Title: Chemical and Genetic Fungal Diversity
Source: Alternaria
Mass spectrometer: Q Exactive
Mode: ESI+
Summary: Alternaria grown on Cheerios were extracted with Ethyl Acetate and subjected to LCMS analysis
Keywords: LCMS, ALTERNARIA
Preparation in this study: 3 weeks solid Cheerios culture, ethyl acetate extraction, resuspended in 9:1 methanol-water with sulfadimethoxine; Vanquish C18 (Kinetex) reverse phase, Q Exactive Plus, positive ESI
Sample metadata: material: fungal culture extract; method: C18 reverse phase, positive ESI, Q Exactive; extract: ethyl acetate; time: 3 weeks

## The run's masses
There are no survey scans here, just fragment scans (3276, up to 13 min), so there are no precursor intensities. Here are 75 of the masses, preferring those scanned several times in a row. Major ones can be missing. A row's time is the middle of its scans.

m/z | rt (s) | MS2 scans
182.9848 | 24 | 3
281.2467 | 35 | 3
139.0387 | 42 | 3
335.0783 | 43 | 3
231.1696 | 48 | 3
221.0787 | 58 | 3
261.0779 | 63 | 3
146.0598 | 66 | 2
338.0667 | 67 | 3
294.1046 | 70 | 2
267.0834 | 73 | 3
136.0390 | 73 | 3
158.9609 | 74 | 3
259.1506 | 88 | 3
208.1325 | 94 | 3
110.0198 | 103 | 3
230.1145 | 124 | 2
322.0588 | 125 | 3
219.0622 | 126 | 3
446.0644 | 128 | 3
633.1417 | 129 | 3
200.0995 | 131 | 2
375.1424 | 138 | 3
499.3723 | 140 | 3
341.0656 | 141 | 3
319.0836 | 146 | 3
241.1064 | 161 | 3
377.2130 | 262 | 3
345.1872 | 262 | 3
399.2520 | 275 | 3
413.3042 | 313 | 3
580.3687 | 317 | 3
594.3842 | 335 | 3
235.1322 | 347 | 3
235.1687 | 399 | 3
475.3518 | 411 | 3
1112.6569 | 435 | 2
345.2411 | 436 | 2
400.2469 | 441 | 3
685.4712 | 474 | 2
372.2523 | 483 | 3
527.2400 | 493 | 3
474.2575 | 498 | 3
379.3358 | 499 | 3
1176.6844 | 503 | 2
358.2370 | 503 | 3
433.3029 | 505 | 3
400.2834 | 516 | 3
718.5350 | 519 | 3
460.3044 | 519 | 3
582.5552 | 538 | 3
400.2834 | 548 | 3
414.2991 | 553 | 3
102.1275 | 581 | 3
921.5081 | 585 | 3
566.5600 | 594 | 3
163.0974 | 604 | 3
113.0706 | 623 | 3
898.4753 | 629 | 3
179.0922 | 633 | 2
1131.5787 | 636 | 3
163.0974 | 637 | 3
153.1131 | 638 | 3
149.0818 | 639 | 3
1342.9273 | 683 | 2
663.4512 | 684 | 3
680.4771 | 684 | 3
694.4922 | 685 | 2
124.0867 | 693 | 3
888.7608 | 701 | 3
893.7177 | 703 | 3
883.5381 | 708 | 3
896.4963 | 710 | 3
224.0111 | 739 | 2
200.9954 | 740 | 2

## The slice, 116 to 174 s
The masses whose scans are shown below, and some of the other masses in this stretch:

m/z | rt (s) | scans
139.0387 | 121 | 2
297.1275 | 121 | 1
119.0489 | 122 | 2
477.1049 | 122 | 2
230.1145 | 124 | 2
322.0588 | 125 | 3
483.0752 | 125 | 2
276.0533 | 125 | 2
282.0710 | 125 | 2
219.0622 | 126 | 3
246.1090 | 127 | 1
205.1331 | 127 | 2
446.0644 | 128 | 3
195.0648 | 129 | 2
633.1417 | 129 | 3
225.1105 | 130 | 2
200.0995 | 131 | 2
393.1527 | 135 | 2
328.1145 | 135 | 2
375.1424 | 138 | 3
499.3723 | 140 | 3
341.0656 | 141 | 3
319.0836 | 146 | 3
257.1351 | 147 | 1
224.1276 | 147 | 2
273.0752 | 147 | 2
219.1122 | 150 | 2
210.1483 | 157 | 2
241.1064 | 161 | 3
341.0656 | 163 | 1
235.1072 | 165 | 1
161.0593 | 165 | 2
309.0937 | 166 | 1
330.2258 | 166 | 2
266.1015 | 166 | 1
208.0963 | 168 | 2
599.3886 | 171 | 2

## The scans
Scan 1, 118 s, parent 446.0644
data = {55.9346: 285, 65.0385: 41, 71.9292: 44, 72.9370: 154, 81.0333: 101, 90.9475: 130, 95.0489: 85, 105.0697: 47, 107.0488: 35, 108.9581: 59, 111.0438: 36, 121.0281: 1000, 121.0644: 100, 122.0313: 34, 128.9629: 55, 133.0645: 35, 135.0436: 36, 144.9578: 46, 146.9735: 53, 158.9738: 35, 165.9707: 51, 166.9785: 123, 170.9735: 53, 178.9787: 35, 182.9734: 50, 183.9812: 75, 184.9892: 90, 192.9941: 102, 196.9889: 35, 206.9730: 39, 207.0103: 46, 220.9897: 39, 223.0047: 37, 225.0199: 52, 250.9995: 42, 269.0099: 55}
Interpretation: Low-mass fragments fit 121.0644 C8H9O+, 95.0489 C6H7O+, 81.0333 C5H5O+. Formula candidates: C19H16N3O8S+ 0.18.

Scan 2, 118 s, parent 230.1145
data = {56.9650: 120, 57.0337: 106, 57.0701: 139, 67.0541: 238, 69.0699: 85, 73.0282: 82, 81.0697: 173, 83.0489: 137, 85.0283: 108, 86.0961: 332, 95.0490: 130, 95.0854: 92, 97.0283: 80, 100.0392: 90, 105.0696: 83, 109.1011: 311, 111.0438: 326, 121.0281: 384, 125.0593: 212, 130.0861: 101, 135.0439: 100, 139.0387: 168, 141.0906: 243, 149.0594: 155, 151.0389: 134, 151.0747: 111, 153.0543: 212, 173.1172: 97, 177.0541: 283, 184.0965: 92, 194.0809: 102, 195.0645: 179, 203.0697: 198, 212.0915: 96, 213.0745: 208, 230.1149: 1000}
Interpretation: Tentative composition C12H17NNaO2+. This ion alone may not settle the call.
Peaks: 230.1149 = C12H17NNaO2+ (precursor); 151.0747 = C9H11O2+ (C3H6NNa lost); 149.0594 = C9H9O2+ (C3H8NNa lost); 141.0906 = C8H13O2+ (C4H4NNa lost); 135.0439 = C8H7O2+ (C4H10NNa lost); 130.0861 = C6H12NO2+; 125.0593 = C7H9O2+; 121.0281 = C7H5O2+; 111.0438 = C6H7O2+; 109.1011 = C8H13+; 105.0696 = C8H9+; 100.0392 = C4H6NO2+; 97.0283 = C5H5O2+; 95.0854 = C7H11+; 95.0490 = C6H7O+; 86.0961 = C5H12N+; 85.0283 = C4H5O2+; 83.0489 = C5H7O+; 81.0697 = C6H9+; 73.0282 = C3H5O2+; 69.0699 = C5H9+; 67.0541 = C5H7+; 57.0701 = C4H9+; 57.0337 = C3H5O+

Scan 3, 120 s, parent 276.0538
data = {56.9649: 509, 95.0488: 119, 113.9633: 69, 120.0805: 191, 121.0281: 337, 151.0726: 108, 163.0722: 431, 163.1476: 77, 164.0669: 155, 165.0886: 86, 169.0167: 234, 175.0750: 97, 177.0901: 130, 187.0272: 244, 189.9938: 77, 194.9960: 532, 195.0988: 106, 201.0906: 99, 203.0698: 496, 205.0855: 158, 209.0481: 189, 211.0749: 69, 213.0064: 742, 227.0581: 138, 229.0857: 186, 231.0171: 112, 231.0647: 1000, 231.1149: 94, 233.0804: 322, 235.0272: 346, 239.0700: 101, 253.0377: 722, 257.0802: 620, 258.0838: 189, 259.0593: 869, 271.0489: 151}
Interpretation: Likely metal adduct ion.

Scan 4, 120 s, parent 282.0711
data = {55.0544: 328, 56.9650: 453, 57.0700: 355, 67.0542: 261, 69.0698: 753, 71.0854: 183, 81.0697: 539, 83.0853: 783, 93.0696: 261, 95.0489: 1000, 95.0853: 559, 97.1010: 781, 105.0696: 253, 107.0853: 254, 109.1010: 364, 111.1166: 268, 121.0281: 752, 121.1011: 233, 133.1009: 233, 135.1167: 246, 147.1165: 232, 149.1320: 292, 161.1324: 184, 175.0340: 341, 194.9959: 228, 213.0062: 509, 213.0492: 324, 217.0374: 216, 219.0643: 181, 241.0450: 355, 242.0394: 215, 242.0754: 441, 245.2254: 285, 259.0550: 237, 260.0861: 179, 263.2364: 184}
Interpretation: Low-mass fragments fit 95.0489 C6H7O+, 81.0697 C6H9+, 71.0854 C5H11+, 69.0698 C5H9+, 67.0542 C5H7+, 57.0700 C4H9+, 55.0544 C4H7+.

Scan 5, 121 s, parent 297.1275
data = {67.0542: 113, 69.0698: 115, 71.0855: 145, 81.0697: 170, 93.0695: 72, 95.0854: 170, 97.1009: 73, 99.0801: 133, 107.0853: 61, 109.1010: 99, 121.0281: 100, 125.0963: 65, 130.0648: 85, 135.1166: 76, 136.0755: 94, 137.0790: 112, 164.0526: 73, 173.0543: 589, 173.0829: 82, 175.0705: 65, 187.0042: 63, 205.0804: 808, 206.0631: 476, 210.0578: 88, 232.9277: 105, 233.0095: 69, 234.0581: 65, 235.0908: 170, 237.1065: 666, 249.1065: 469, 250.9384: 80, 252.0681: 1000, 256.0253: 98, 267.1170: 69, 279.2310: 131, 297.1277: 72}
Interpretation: Tentative composition C9H18N6NaO4+. This scan alone may not settle the call.
Ranked candidates for C9H18N6O4 [M+Na]+: COCN(CO)c1nc(N)nc(N(CO)COC)n1 (in silico) 8%; COCN(COC)c1nc(N)nc(N(CO)CO)n1 5%; COCNc1nc(NCOC)nc(N(CO)CO)n1 4%; other 83%
Peaks: 297.1277 = C9H18N6NaO4+ (precursor); 267.1170 = C8H16N6NaO3+ (CH2O lost); 249.1065 = C8H14N6NaO2+ (CH4O2 lost); 237.1065 = C7H14N6NaO2+ (C2H4O2 lost); 235.0908 = C7H12N6NaO2+ (C2H6O2 lost); 205.0804 = C6H10N6NaO+ (C3H8O3 lost); 137.0790 = C4H10N4Na+; 71.0855 = C5H11+; 69.0698 = C5H9+; 67.0542 = C5H7+

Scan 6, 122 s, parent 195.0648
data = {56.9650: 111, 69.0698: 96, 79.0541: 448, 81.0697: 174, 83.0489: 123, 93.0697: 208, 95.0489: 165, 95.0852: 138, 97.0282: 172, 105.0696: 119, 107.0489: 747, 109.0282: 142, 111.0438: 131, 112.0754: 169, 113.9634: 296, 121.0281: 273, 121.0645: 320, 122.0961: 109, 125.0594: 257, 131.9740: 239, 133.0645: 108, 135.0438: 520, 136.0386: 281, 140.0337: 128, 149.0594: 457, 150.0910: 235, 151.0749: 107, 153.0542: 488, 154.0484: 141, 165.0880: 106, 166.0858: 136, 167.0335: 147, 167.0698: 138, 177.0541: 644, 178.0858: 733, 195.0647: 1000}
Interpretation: Likely formula C10H10O4 ([M+H]+, ion C10H11O4+).
Peaks: 195.0647 = C10H11O4+ (precursor); 177.0541 = C10H9O3+ (H2O lost); 167.0698 = C9H11O3+ (CO lost); 167.0335 = C8H7O4+ (C2H4 lost); 153.0542 = C8H9O3+ (C2H2O lost); 151.0749 = C9H11O2+ (CO2 lost); 149.0594 = C9H9O2+ (CH2O2 lost); 135.0438 = C8H7O2+ (C2H4O2 lost); 133.0645 = C9H9O+ (CH2O3 lost); 125.0594 = C7H9O2+ (C3H2O2 lost); 121.0645 = C8H9O+ (C2H2O3 lost); 121.0281 = C7H5O2+ (C3H6O2 lost); 111.0438 = C6H7O2+ (C4H4O2 lost); 109.0282 = C6H5O2+ (C4H6O2 lost); 107.0489 = C7H7O+ (C3H4O3 lost); 105.0696 = C8H9+ (C2H2O4 lost); 97.0282 = C5H5O2+ (C5H6O2 lost); 95.0852 = C7H11+ (C3O4 lost); 95.0489 = C6H7O+; 93.0697 = C7H9+; 83.0489 = C5H7O+; 81.0697 = C6H9+; 79.0541 = C6H7+

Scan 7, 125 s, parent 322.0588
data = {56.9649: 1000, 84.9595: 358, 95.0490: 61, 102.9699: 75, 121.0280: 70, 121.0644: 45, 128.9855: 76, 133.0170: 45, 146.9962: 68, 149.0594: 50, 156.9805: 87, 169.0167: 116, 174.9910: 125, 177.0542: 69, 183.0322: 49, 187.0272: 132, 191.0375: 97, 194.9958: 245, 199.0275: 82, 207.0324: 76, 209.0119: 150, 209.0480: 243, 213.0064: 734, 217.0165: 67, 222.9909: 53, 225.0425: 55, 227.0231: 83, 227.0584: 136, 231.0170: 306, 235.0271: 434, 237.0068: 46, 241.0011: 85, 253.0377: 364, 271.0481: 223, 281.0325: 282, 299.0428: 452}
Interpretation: Likely calcium adduct ion: CaC13H16NO6+.

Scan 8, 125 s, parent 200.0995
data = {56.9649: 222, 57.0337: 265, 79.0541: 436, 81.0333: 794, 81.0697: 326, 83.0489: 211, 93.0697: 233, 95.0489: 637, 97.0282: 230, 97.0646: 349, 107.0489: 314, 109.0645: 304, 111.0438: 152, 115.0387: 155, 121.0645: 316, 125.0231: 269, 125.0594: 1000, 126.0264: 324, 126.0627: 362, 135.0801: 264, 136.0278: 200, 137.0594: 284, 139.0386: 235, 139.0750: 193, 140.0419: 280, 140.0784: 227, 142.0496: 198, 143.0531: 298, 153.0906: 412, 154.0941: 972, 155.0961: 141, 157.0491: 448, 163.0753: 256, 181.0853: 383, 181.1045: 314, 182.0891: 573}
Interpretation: Likely formula C10H14O4 ([M+H]+, ion C10H15O4+). The selected precursor is its M+1 isotope peak.

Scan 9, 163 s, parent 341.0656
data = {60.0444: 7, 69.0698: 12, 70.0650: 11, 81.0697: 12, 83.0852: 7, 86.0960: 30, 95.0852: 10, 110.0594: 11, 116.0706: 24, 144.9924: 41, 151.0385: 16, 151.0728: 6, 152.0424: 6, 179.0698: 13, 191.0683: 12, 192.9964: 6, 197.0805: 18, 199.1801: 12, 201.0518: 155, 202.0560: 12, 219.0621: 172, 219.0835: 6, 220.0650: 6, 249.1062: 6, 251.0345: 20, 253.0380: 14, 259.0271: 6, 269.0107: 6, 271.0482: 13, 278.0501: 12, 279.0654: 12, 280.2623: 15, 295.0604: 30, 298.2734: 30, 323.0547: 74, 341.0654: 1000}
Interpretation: Neutral losses: H2O to 323.0547, CH2O2 to 295.0604. Low-mass fragments fit 116.0706 C5H10NO2+, 110.0594 C6H8NO+, 95.0852 C7H11+, 86.0960 C5H12N+, 81.0697 C6H9+, 70.0650 C4H8N+, 69.0698 C5H9+.

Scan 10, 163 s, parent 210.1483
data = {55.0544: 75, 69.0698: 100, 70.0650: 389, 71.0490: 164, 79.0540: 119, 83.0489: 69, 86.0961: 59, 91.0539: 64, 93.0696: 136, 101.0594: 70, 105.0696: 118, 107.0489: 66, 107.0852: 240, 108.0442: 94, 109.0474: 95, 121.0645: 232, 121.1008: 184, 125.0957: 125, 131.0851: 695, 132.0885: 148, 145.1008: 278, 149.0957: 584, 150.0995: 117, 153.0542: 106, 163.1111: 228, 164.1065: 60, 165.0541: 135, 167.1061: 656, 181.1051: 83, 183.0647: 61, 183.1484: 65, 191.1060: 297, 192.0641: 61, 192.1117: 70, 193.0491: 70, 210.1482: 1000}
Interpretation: The ion is C12H20NO2+. This scan alone may not settle the call.
Peaks: 210.1482 = C12H20NO2+ (precursor); 167.1061 = C10H15O2+ (C2H5N lost); 164.1065 = C10H14NO+ (C2H6O lost); 163.1111 = C11H15O+ (CH5NO lost); 149.0957 = C10H13O+ (C2H7NO lost); 145.1008 = C11H13+; 131.0851 = C10H11+; 125.0957 = C8H13O+ (C4H7NO lost); 121.1008 = C9H13+ (C3H7NO2 lost); 121.0645 = C8H9O+ (C4H11NO lost); 108.0442 = C6H6NO+; 107.0852 = C8H11+; 107.0489 = C7H7O+; 105.0696 = C8H9+; 101.0594 = C5H9O2+; 93.0696 = C7H9+; 91.0539 = C7H7+; 86.0961 = C5H12N+; 83.0489 = C5H7O+; 79.0540 = C6H7+; 71.0490 = C4H7O+; 70.0650 = C4H8N+; 69.0698 = C5H9+; 55.0544 = C4H7+

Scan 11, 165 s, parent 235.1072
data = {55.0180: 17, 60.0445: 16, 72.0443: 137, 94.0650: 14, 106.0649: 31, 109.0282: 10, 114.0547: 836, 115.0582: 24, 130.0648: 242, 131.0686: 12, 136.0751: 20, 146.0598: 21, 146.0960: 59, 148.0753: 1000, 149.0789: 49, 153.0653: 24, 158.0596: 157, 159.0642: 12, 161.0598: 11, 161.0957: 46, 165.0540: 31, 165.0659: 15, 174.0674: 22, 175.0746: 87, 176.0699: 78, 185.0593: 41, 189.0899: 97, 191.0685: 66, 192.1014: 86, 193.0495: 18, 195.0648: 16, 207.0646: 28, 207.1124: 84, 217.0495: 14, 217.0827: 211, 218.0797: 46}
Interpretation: [M+H]+ of C12H14N2O3; a weak lead is N-[3-(2-formamidophenyl)-3-oxopropyl]acetamide, CC(=O)NCCC(=O)c1ccccc1NC=O or something close to it.
Ranked candidates for C12H14N2O3 [M+H]+: N-[3-(2-formamidophenyl)-3-oxopropyl]acetamide, CC(=O)NCCC(=O)c1ccccc1NC=O 38%; other 62%
Peaks: 218.0797 = C12H12NO3+ (NH3 lost); 207.1124 = C11H15N2O2+ (CO lost); 192.1014 = C11H14NO2+ (HNCO lost); 176.0699 = C10H10NO2+ (C2H5NO lost); 175.0746 = C11H11O2+ (CH4N2O lost); 161.0957 = C11H13O+ (CH2N2O2 lost); 158.0596 = C10H8NO+ (C2H7NO2 lost); 148.0753 = C9H10NO+ (C3H5NO2 lost); 146.0960 = C10H12N+ (C2H3NO3 lost); 130.0648 = C9H8N+; 114.0547 = C5H8NO2+; 72.0443 = C3H6NO+

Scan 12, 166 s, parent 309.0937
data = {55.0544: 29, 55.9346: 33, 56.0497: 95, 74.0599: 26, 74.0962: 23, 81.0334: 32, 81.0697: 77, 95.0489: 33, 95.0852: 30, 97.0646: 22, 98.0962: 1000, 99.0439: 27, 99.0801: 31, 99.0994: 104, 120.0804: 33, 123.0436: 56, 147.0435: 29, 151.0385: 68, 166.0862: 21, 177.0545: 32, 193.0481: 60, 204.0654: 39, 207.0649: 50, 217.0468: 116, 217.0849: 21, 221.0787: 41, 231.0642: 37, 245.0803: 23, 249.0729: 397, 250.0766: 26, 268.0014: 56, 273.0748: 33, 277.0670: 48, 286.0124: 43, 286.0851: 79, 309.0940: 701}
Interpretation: Likely formula C13H18O7 ([M+Na]+, ion C13H18NaO7+).

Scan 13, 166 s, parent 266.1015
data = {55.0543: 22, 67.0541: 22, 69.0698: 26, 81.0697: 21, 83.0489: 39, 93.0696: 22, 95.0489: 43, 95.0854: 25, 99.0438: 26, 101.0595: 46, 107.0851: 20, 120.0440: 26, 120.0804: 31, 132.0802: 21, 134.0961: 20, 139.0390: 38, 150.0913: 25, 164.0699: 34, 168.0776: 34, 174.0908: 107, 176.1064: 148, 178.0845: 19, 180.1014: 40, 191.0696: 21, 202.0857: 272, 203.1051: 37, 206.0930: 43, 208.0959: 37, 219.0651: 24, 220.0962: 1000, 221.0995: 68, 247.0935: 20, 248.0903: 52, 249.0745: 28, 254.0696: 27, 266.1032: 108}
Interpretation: Likely formula C13H15NO5 ([M+H]+, ion C13H16NO5+).
Ranked candidates for C13H15NO5 [M+H]+: CC1(C)CC(=O)C2=C(C1)NC=C(C(=O)O)C2C(=O)O 13%; other 87%
Peaks: 266.1032 = C13H16NO5+ (precursor); 248.0903 = C13H14NO4+ (H2O lost); 220.0962 = C12H14NO3+ (CH2O2 lost); 202.0857 = C12H12NO2+ (CH2O2 + H2O lost); 180.1014 = C10H14NO2+ (C3H2O3 lost); 176.1064 = C11H14NO+ (C2H2O4 lost); 174.0908 = C11H12NO+ (C2H4O4 lost); 101.0595 = C5H9O2+; 95.0489 = C6H7O+

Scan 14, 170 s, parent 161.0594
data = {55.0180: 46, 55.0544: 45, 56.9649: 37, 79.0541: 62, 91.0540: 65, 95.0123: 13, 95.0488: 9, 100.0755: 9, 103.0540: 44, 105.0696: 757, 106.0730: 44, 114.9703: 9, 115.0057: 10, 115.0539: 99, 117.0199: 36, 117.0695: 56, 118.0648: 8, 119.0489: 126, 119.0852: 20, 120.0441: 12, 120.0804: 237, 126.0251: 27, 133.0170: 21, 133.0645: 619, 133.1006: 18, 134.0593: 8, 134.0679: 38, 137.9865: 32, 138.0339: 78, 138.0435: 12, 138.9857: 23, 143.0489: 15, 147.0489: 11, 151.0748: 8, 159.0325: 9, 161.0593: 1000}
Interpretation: Neutral losses: CO to 133.0645, C2H2O to 119.0489, CH2O2 to 115.0539. Low-mass fragments fit 117.0695 C9H9+, 115.0539 C9H7+, 105.0696 C8H9+, 103.0540 C8H7+, 91.0540 C7H7+, 79.0541 C6H7+, 55.0544 C4H7+, 55.0180 C3H3O+.

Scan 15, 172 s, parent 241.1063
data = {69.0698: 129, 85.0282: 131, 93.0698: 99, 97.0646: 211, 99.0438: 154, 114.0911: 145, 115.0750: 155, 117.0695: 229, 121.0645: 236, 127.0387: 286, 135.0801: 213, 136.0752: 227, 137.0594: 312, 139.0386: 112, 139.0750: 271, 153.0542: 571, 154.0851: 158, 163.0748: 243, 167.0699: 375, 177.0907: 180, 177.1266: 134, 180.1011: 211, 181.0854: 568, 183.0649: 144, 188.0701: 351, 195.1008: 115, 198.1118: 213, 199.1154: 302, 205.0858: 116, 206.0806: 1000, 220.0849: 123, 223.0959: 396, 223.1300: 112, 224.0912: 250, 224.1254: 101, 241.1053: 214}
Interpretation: The ion is C12H17O5+.
Peaks: 241.1053 = C12H17O5+ (precursor); 223.0959 = C12H15O4+ (H2O lost); 205.0858 = C12H13O3+ (2 H2O lost); 195.1008 = C11H15O3+ (CH2O2 lost); 183.0649 = C9H11O4+ (C3H6O lost); 181.0854 = C10H13O3+ (C2H4O2 lost); 177.0907 = C11H13O2+ (CH2O2 + H2O lost); 167.0699 = C9H11O3+ (C3H6O2 lost); 163.0748 = C10H11O2+ (C2H6O3 lost); 153.0542 = C8H9O3+ (C4H8O2 lost); 139.0750 = C8H11O2+; 139.0386 = C7H7O3+; 137.0594 = C8H9O2+; 135.0801 = C9H11O+; 127.0387 = C6H7O3+; 121.0645 = C8H9O+; 117.0695 = C9H9+; 115.0750 = C6H11O2+; 99.0438 = C5H7O2+; 97.0646 = C6H9O+; 93.0698 = C7H9+; 85.0282 = C4H5O2+; 69.0698 = C5H9+

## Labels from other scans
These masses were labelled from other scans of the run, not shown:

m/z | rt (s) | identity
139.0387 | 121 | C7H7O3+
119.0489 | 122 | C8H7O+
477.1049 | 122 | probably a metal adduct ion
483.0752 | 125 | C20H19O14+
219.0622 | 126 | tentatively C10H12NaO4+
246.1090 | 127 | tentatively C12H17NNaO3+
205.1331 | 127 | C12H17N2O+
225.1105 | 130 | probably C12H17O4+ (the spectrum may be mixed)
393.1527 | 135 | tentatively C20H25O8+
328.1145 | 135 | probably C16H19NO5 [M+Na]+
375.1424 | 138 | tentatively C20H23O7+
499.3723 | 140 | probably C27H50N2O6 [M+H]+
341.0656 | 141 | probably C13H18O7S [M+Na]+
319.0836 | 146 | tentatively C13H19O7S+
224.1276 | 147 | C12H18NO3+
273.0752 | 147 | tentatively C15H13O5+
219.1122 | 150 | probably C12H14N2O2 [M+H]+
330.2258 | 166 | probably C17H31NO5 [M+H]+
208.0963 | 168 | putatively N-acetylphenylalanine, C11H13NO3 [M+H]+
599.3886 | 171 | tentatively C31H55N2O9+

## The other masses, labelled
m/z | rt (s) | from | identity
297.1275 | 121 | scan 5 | tentatively C9H18N6NaO4+
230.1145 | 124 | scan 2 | tentatively C12H17NNaO2+
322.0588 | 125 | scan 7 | probably a calcium adduct ion
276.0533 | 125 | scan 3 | probably a metal adduct ion
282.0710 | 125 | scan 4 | unlabelled
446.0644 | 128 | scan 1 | unlabelled
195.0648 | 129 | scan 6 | probably C10H10O4 [M+H]+
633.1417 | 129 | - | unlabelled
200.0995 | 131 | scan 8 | perhaps an isotope peak of C10H15O4+
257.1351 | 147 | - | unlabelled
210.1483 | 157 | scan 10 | probably C12H20NO2+
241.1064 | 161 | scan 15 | C12H17O5+
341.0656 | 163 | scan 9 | unlabelled
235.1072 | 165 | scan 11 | tentatively N-[3-(2-formamidophenyl)-3-oxopropyl]acetamide or an isomer, C12H14N2O3 [M+H]+
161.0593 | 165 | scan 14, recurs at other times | unlabelled (perhaps background, or a peak's tail)
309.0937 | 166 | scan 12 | probably C13H18O7 [M+Na]+
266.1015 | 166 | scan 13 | probably C13H15NO5 [M+H]+